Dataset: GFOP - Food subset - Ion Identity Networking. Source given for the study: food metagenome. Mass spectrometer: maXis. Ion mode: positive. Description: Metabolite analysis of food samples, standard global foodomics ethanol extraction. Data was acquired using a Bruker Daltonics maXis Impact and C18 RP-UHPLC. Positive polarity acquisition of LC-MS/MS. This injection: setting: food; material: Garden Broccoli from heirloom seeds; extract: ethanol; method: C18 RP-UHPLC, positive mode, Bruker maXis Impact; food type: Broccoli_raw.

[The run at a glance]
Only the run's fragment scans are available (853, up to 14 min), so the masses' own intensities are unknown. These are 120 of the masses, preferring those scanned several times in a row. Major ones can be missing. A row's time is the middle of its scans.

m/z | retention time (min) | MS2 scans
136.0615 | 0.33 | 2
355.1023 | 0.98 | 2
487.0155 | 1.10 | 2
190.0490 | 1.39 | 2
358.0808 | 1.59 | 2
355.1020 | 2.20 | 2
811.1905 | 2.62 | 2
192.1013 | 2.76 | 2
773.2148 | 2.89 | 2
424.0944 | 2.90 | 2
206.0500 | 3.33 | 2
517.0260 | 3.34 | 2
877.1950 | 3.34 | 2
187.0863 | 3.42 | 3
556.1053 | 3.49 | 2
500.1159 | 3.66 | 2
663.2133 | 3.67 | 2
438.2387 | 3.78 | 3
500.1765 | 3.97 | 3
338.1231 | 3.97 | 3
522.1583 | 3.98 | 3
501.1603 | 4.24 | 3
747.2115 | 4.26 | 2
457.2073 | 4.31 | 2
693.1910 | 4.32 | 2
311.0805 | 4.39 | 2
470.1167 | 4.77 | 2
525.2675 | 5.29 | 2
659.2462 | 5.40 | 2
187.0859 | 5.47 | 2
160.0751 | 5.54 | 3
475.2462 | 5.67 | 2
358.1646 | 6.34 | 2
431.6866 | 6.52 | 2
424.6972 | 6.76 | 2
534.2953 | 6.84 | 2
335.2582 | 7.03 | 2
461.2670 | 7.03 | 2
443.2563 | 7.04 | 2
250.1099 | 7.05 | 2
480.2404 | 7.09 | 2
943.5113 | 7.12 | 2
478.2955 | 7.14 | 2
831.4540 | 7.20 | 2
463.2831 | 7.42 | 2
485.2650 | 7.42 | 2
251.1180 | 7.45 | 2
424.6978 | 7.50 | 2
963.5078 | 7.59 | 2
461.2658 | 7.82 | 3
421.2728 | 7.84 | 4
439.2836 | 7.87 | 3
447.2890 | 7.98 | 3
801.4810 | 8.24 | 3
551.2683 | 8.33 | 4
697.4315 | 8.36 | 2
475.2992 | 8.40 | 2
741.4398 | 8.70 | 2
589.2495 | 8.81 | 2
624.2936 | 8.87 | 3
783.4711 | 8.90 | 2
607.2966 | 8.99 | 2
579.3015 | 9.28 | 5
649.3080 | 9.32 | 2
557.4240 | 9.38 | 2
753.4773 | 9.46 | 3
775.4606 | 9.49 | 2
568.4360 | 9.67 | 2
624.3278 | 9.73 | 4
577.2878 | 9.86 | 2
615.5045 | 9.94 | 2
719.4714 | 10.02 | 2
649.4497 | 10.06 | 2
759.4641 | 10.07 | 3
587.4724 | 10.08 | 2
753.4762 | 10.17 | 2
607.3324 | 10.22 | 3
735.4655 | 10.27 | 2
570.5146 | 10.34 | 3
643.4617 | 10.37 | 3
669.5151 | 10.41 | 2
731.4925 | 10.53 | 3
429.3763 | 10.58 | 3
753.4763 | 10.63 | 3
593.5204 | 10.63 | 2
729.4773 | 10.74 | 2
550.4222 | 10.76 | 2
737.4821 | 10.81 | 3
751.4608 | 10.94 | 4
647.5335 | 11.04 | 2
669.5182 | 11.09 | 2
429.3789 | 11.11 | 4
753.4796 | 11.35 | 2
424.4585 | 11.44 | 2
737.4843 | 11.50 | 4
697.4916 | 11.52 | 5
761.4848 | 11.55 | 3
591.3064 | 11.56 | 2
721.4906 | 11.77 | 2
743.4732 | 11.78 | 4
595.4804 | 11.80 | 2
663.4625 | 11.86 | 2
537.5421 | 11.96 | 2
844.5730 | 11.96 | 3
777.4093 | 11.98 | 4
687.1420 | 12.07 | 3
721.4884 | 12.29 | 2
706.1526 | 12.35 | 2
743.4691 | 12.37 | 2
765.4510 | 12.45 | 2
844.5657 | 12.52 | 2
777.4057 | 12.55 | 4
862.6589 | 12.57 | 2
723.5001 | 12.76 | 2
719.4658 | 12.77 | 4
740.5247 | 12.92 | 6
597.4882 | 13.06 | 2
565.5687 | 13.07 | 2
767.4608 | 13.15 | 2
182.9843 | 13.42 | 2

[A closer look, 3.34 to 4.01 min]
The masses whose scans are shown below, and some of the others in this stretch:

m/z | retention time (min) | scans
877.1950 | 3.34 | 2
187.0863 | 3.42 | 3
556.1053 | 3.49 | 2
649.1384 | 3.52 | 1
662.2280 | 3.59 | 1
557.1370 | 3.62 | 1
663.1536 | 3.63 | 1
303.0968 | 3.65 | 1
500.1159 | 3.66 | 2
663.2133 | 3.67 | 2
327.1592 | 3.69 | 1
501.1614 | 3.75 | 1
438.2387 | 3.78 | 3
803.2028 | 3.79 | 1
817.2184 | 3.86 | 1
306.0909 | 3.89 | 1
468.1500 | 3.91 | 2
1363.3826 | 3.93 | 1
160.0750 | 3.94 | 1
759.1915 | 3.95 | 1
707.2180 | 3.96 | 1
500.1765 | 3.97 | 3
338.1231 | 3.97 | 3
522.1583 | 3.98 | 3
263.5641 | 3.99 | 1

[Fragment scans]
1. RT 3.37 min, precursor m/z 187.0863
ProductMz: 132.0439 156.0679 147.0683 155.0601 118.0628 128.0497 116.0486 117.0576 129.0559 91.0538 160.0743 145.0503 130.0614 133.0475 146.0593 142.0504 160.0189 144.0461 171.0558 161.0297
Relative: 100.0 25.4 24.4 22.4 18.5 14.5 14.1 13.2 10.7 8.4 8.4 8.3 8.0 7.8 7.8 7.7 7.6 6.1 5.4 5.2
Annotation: [M+H]+ of C11H10N2O; a weak lead is Caulilexin C, COn1cc(CC#N)c2ccccc21 or something close to it. Estimated probability 0.50. Class: Indoles and derivatives.
Peak formulas, by exact mass: m/z 91.0538 C7H7+ (loss of C4H4N2O) | m/z 116.0486 C8H6N+ (loss of C3H5NO) | m/z 128.0497 C9H6N+ (loss of C2H5NO) | m/z 132.0439 C8H6NO+ (loss of C3H5N) | m/z 146.0593 C9H8NO+ (loss of C2H3N) | m/z 155.0601 C10H7N2+ (loss of CH4O) | m/z 160.0743 C10H10NO+ (loss of HCN) | m/z 171.0558 C10H7N2O+ (loss of CH4)
Chance of each structure for C11H10N2O [M+H]+: Caulilexin C, COn1cc(CC#N)c2ccccc21, p=32% | something else, p=68%

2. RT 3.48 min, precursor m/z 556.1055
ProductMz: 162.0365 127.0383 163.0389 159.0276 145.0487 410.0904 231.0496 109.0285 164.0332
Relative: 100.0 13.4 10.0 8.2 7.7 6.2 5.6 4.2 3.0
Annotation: Ranked ion formulas (unconfirmed): C30H22NO8S+, score 0.20.

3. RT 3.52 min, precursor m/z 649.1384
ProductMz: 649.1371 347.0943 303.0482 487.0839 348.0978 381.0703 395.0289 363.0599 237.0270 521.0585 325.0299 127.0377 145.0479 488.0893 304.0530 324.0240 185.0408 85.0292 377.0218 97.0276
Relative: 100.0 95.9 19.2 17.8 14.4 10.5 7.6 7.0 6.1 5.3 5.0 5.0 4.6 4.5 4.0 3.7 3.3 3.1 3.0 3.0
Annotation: Best ion formula, uncertain: C27H30NaO17+. Another ion of the same compound would help confirm this. Estimated probability 0.77.
Peak formulas, by exact mass: m/z 325.0299 C15H10NaO7+ | m/z 487.0839 C21H20NaO12+ | m/z 521.0585 C22H17O15+ | m/z 649.1371 C27H30NaO17+ precursor

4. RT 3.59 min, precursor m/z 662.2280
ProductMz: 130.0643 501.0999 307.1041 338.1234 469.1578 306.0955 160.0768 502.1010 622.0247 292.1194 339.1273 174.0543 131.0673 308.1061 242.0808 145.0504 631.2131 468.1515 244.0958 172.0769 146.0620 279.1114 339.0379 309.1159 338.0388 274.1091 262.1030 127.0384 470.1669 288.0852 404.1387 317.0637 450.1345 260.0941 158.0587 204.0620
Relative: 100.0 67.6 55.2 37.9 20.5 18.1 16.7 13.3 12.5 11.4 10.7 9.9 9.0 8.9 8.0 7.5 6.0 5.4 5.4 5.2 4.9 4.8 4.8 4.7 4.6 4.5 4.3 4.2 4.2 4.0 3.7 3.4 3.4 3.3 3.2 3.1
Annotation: Best ion formula, uncertain: C28H40NO17+. Estimated probability 0.65.
Peak formulas, by exact mass: m/z 127.0384 C6H7O3+ | m/z 130.0643 C9H8N+ | m/z 145.0504 C6H9O4+ | m/z 160.0768 C10H10NO+ | m/z 172.0769 C11H10NO+ | m/z 174.0543 C10H8NO2+ | m/z 242.0808 C14H12NO3+ | m/z 244.0958 C14H14NO3+ | m/z 274.1091 C15H16NO4+ | m/z 292.1194 C15H18NO5+ | m/z 306.0955 C15H16NO6+ | m/z 309.1159 C12H21O9+ | m/z 338.1234 C16H20NO7+

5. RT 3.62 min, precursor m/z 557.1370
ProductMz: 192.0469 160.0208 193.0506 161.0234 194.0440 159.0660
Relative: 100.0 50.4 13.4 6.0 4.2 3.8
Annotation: Ranked ion formulas (unconfirmed): C24H26N2NaO12+, score 0.14.

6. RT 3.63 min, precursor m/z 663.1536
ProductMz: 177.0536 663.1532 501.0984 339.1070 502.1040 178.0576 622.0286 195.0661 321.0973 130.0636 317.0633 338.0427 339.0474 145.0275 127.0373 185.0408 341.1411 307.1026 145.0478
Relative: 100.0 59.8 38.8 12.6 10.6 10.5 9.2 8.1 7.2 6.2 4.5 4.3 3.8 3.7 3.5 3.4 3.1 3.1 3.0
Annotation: Best ion formula, uncertain: C28H32NaO17+. Estimated probability 0.78.
Peak formulas, by exact mass: m/z 195.0661 C10H11O4+ | m/z 321.0973 C16H17O7+ | m/z 501.0984 C22H22NaO12+ | m/z 663.1532 C28H32NaO17+ precursor

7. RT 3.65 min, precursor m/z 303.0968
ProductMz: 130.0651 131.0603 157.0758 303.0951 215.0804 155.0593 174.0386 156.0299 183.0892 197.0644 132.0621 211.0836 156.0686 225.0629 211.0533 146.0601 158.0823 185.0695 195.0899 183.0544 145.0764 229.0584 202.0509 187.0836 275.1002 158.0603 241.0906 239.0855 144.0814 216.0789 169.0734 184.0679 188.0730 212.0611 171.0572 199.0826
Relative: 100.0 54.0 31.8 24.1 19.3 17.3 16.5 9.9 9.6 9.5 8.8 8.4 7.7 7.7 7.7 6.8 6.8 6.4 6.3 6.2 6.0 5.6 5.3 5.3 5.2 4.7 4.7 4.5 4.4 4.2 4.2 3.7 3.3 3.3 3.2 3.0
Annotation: Best ion formula, uncertain: C15H15N2O5+. Estimated probability 0.57.
Peak formulas, by exact mass: m/z 130.0651 C9H8N+ | m/z 131.0603 C8H7N2+ | m/z 144.0814 C10H10N+ | m/z 145.0764 C9H9N2+ | m/z 146.0601 C9H8NO+ | m/z 155.0593 C10H7N2+ | m/z 156.0299 C6H6NO4+ | m/z 157.0758 C10H9N2+ | m/z 158.0603 C10H8NO+ | m/z 174.0386 C6H8NO5+ | m/z 183.0544 C11H7N2O+ | m/z 185.0695 C11H9N2O+ | m/z 195.0899 C13H11N2+ | m/z 202.0509 C11H8NO3+ | m/z 215.0804 C12H11N2O2+ (loss of C3H4O3) | m/z 229.0584 C12H9N2O3+ (loss of C3H6O2) | m/z 275.1002 C14H15N2O4+ (loss of CO) | m/z 303.0951 C15H15N2O5+ precursor

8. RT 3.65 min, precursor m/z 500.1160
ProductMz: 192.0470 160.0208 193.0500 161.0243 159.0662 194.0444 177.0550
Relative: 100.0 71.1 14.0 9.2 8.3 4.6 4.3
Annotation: Ranked ion formulas (unconfirmed): C22H23NNaO11+, score 0.29.

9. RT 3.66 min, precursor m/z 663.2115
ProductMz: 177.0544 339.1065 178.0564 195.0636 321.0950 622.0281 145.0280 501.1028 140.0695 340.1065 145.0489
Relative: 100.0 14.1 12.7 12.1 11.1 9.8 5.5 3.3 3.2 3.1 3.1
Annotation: [M+H-H2O]+ of C28H40O19; a weak lead is COc1cc(C=CC(=O)OCC2OC(OC3(CO)OC(CO)C(O)C3O)C(O)C(O)C2OC2OC(CO)C(O)C(O)C2O)ccc1O or something close to it. Estimated probability 0.51.
Peak formulas, by exact mass: m/z 145.0280 C9H5O2+ | m/z 177.0544 C10H9O3+ | m/z 195.0636 C10H11O4+ | m/z 321.0950 C16H17O7+ | m/z 339.1065 C16H19O8+

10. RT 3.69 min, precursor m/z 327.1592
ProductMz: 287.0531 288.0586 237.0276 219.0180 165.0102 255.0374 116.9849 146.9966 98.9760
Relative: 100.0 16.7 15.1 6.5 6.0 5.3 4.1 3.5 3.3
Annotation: Ion formula C20H23O4+; adduct and structure open. This scan alone may not settle the call. Some main peaks are unassigned, so the spectrum may be mixed.

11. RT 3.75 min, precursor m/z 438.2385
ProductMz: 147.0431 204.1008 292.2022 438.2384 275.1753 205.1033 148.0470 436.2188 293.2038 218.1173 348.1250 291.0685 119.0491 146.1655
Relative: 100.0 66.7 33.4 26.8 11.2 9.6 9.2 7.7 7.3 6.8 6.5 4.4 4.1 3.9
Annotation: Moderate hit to Dicoumaroyl Spermidine, C(CCCNCCCNC(=O)C=Cc1ccc(O)cc1)NC(=O)C=Cc1ccc(O)cc1; C25H31N3O4 as [M+H]+. The formula is firmer than the structure. Belongs to Benzene and substituted derivatives.
Peak formulas, by exact mass: m/z 119.0491 C8H7O+ | m/z 146.1655 C7H20N3+ | m/z 147.0431 C9H7O2+ | m/z 204.1008 C12H14NO2+ | m/z 275.1753 C16H23N2O2+ | m/z 292.2022 C16H26N3O2+ | m/z 438.2384 C25H32N3O4+ precursor

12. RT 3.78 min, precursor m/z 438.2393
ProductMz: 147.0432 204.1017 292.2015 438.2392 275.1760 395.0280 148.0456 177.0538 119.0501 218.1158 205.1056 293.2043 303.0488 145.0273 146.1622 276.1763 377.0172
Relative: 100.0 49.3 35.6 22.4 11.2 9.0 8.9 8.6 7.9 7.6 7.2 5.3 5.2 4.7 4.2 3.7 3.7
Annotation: Level 3: C25H31N3O4 | [M+H]+ | Dicoumaroyl Spermidine or isomer | O=C(C=Cc1ccc(O)cc1)NCCCCNCCCNC(=O)C=Cc1ccc(O)cc1. Compound class: Benzenoids > Benzene and substituted derivatives.
Peak formulas, by exact mass: m/z 119.0501 C8H7O+ | m/z 147.0432 C9H7O2+ | m/z 204.1017 C12H14NO2+ | m/z 275.1760 C16H23N2O2+ | m/z 276.1763 C20H22N+ | m/z 292.2015 C16H26N3O2+ | m/z 438.2392 C25H32N3O4+ precursor

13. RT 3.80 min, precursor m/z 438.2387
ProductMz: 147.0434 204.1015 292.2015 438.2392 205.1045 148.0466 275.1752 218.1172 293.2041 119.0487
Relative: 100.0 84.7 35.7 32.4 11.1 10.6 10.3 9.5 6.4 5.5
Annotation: Neutral formula C25H31N3O4 ([M+H]+); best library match Dicoumaroyl Spermidine, SMILES O=C(C=Cc1ccc(O)cc1)NCCCCNCCCNC(=O)C=Cc1ccc(O)cc1. Belongs to Benzene and substituted derivatives.
Peak formulas, by exact mass: m/z 119.0487 C8H7O+ | m/z 147.0434 C9H7O2+ coumaroyl acylium | m/z 204.1015 C12H14NO2+ | m/z 275.1752 C16H23N2O2+ | m/z 292.2015 C16H26N3O2+ | m/z 438.2392 C25H32N3O4+ precursor

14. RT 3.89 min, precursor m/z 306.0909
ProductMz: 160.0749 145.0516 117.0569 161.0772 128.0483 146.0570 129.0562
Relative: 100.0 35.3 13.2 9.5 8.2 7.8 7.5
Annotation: Ranked ion formulas (unconfirmed): C14H16N3O3S+, score 0.79. If right, neutral C14H15N3O3S, [M+H]+. Under C14H16N3O3S+: peaks explained: 160.0749 C10H10NO+, 128.0483 C9H6N+.

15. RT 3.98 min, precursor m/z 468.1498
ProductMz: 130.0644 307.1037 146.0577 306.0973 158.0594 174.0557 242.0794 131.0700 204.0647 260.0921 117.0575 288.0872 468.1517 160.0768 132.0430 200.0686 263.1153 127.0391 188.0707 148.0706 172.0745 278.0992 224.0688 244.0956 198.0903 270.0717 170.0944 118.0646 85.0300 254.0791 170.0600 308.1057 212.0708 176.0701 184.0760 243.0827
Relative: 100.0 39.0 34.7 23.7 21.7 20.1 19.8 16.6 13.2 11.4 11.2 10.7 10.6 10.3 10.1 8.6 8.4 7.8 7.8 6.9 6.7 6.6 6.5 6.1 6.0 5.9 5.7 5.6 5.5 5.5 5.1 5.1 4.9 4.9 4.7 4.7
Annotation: Best ion formula, uncertain: C21H26NO11+. Estimated probability 0.80.
Peak formulas, by exact mass: m/z 118.0646 C8H8N+ | m/z 127.0391 C6H7O3+ | m/z 130.0644 C9H8N+ | m/z 132.0430 C8H6NO+ | m/z 158.0594 C10H8NO+ | m/z 160.0768 C10H10NO+ | m/z 170.0600 C11H8NO+ | m/z 172.0745 C11H10NO+ | m/z 174.0557 C10H8NO2+ | m/z 176.0701 C10H10NO2+ | m/z 184.0760 C12H10NO+ | m/z 188.0707 C11H10NO2+ | m/z 198.0903 C13H12NO+ | m/z 200.0686 C12H10NO2+ | m/z 204.0647 C11H10NO3+ | m/z 212.0708 C13H10NO2+ | m/z 224.0688 C14H10NO2+ | m/z 242.0794 C14H12NO3+ | m/z 244.0956 C14H14NO3+ | m/z 254.0791 C15H12NO3+ | m/z 260.0921 C14H14NO4+ | m/z 288.0872 C15H14NO5+ | m/z 306.0973 C15H16NO6+ | m/z 307.1037 C12H19O9+ | m/z 468.1517 C21H26NO11+ precursor

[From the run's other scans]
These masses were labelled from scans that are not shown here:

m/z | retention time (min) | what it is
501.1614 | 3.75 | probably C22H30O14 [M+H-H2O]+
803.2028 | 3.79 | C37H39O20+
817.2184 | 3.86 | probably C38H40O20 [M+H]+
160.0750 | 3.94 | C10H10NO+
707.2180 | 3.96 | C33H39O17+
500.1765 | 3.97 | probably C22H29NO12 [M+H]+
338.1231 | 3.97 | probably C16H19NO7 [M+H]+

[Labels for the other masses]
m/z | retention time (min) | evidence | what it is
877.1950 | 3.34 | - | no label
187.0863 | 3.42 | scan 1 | tentatively Caulilexin C or an isomer, C11H10N2O [M+H]+
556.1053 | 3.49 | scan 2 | no label
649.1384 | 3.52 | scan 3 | tentatively C27H30NaO17+
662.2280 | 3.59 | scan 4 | tentatively C28H40NO17+
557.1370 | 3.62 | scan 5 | no label
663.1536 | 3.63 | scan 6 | tentatively C28H32NaO17+
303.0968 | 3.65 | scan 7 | tentatively C15H15N2O5+
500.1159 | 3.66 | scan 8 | no label
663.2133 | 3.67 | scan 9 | tentatively COc1cc(C=CC(=O)OCC2OC(OC3(CO)OC(CO)C(O)C3O)C(O)C(O)C2OC2OC(CO)C(O)C(O)C2O)ccc1O or an isomer, C28H40O19 [M+H-H2O]+
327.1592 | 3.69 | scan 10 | probably C20H23O4+ (the spectrum may be mixed)
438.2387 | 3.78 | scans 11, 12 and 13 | putatively Dicoumaroyl Spermidine, C25H31N3O4 [M+H]+
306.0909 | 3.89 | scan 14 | no label
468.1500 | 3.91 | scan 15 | tentatively C21H26NO11+
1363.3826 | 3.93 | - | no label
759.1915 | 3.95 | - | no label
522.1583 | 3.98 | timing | probably [M+Na]+ of the molecule that gives 500.1765 (C22H29NO12)
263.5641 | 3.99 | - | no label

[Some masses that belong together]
- At 3.97 min, 2 masses probably come from one molecule, C22H29NO12: 500.1765 [M+H]+ and 522.1583 [M+Na]+.